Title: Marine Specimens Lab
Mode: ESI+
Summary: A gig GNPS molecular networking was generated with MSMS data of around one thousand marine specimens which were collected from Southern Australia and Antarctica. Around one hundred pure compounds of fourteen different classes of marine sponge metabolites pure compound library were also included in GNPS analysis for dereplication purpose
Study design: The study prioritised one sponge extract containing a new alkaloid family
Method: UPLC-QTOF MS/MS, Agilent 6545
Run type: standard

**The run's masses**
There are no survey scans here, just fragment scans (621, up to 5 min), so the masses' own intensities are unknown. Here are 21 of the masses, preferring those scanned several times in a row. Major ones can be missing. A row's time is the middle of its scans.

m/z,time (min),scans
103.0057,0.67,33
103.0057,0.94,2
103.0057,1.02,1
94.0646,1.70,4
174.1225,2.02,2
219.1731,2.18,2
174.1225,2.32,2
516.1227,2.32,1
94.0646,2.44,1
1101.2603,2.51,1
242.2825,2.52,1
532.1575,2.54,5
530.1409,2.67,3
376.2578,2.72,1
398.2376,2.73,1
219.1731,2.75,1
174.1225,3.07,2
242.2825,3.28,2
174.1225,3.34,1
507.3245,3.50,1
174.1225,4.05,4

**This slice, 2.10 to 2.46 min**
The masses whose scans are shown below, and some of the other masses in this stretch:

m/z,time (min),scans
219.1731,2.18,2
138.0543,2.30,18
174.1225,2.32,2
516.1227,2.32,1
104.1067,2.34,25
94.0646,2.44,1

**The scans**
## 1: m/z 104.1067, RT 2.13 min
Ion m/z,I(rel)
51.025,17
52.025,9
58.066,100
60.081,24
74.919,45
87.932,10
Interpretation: Composition C5H14NO+; not identified further. Likely class: Organonitrogen compounds.
Annotated peaks:
- 58.066 C3H8N+ (C2H6O lost)
- 60.081 C3H10N+ (C2H4O lost)

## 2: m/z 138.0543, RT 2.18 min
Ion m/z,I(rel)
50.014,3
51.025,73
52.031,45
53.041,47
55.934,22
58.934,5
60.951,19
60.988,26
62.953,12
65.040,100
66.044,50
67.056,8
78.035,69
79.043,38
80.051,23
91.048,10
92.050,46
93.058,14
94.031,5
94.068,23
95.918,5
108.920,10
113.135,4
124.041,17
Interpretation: Composition C7H8NO2+; not identified further. A better scan would help confirm this. Much of the strong signal is not assigned to this ion.

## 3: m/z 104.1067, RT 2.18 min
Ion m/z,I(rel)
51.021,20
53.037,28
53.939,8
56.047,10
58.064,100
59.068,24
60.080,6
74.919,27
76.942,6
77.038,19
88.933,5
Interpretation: Composition C5H14NO+; not identified further. Likely class: Organonitrogen compounds. A better scan would help confirm this.
Annotated peaks:
- 53.037 C4H5+
- 58.064 C3H8N+ (C2H6O lost)
- 60.080 C3H10N+ (C2H4O lost)

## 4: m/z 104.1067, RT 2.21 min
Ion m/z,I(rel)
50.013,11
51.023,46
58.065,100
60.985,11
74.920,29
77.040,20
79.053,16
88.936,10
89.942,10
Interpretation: Composition C5H14NO+; not identified further. A better scan would help confirm this.

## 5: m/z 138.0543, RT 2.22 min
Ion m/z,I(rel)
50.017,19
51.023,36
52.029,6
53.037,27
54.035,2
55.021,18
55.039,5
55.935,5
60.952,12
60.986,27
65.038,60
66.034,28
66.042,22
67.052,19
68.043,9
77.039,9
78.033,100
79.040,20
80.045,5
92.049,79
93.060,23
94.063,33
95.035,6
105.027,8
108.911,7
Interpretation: Composition C7H8NO2+; not identified further. Likely class: Pyridines and derivatives. A better scan would help confirm this.
Annotated peaks:
- 51.023 C4H3+ (C3H5NO2 lost)
- 65.038 C5H5+ (C2H3NO2 lost)
- 66.034 C4H4N+ (C3H4O2 lost)
- 77.039 C6H5+ (CH3NO2 lost)
- 78.033 C5H4N+ (C2H4O2 lost)
- 92.049 C6H6N+ (CH2O2 lost)

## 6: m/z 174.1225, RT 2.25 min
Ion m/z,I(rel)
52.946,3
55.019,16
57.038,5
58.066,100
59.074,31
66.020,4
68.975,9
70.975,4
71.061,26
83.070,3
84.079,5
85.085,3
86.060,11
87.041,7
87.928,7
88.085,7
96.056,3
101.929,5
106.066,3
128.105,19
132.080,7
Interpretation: Ion formula probably C7H16N3O2+.
Annotated peaks:
- 55.019 C3H3O+
- 58.066 C3H8N+
- 71.061 C3H7N2+
- 86.060 C4H8NO+ (C3H8N2O lost)
- 88.085 C3H10N3+ (C4H6O2 lost)

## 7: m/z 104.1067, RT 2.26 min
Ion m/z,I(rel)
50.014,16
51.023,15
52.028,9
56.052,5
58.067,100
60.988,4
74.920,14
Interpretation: Composition C5H14NO+; not identified further. A better scan would help confirm this.

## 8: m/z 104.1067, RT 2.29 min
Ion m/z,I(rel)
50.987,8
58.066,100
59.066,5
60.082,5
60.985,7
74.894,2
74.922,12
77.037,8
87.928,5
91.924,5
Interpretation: Composition C5H14NO+; not identified further. Likely class: Organonitrogen compounds. A better scan would help confirm this.
Annotated peaks:
- 58.066 C3H8N+ (C2H6O lost)

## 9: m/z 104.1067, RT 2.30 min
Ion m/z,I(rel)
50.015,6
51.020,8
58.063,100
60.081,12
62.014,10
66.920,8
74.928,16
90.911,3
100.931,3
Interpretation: Composition C5H14NO+; not identified further. A better scan would help confirm this. Much of the strong signal is not assigned to this ion.

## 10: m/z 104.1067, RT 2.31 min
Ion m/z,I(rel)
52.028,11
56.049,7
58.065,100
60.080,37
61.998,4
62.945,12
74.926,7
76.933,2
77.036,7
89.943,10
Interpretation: Likely Choline, C[N+](C)(C)CCO (C5H14NO, [M]+). Likely class: Organonitrogen compounds.
Annotated peaks:
- 56.049 C3H6N+
- 58.065 C3H8N+ dimethyliminium
- 60.080 C3H10N+ protonated trimethylamine
Candidates for C5H14NO [M]+, with the chance of each:
- Choline, C[N+](C)(C)CCO, p=0.89
- something else, p=0.11

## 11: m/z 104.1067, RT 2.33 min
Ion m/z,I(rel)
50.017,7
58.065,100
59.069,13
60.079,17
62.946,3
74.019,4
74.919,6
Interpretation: Composition C5H14NO+; not identified further. Likely class: Organonitrogen compounds. A better scan would help confirm this.
Annotated peaks:
- 58.065 C3H8N+ (C2H6O lost)

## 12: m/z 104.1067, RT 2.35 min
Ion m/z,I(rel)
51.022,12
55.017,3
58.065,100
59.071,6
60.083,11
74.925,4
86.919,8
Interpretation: Likely Choline, C[N+](C)(C)CCO (C5H14NO, [M]+). Likely class: Organonitrogen compounds.
Annotated peaks:
- 58.065 C3H8N+ dimethyliminium
Candidates for C5H14NO [M]+, with the chance of each:
- Choline, C[N+](C)(C)CCO, p=0.90
- something else, p=0.10

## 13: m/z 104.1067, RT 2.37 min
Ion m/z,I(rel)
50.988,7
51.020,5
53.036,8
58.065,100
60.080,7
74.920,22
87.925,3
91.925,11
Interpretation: Composition C5H14NO+; not identified further. Likely class: Organonitrogen compounds. A better scan would help confirm this.
Annotated peaks:
- 58.065 C3H8N+ (C2H6O lost)
- 60.080 C3H10N+ (C2H4O lost)

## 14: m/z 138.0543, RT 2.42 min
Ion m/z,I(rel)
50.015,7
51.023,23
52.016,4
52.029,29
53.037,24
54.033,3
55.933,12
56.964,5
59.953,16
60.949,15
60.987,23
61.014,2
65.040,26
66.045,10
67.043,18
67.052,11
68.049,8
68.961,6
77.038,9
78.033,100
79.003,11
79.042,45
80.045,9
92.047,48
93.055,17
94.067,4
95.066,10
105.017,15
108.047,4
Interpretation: Composition C7H8NO2+; not identified further. Likely class: Pyridines and derivatives. A better scan would help confirm this.
Annotated peaks:
- 51.023 C4H3+ (C3H5NO2 lost)
- 53.037 C4H5+ (C3H3NO2 lost)
- 65.040 C5H5+ (C2H3NO2 lost)
- 68.049 C4H6N+ (C3H2O2 lost)
- 77.038 C6H5+ (CH3NO2 lost)
- 78.033 C5H4N+ (C2H4O2 lost)

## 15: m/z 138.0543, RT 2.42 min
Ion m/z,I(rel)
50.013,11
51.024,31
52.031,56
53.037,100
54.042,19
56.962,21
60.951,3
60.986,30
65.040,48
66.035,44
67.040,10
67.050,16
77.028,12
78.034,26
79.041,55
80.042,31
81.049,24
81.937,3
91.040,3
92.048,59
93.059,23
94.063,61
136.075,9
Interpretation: Composition C7H8NO2+; not identified further. Likely class: Pyridines and derivatives. A better scan would help confirm this.
Annotated peaks:
- 51.024 C4H3+ (C3H5NO2 lost)
- 53.037 C4H5+ (C3H3NO2 lost)
- 65.040 C5H5+ (C2H3NO2 lost)
- 66.035 C4H4N+ (C3H4O2 lost)
- 78.034 C5H4N+ (C2H4O2 lost)

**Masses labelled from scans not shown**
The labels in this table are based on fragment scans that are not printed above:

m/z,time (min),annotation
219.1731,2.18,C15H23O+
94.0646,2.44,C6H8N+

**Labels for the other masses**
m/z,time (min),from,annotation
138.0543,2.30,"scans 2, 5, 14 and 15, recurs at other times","probably C7H8NO2+ (the spectrum may be mixed) (perhaps background, or a peak's tail)"
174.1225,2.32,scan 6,tentatively C7H16N3O2+
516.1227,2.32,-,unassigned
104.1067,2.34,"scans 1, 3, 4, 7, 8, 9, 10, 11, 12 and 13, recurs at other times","likely Choline, C5H14NO [M]+ (perhaps background, or a peak's tail)"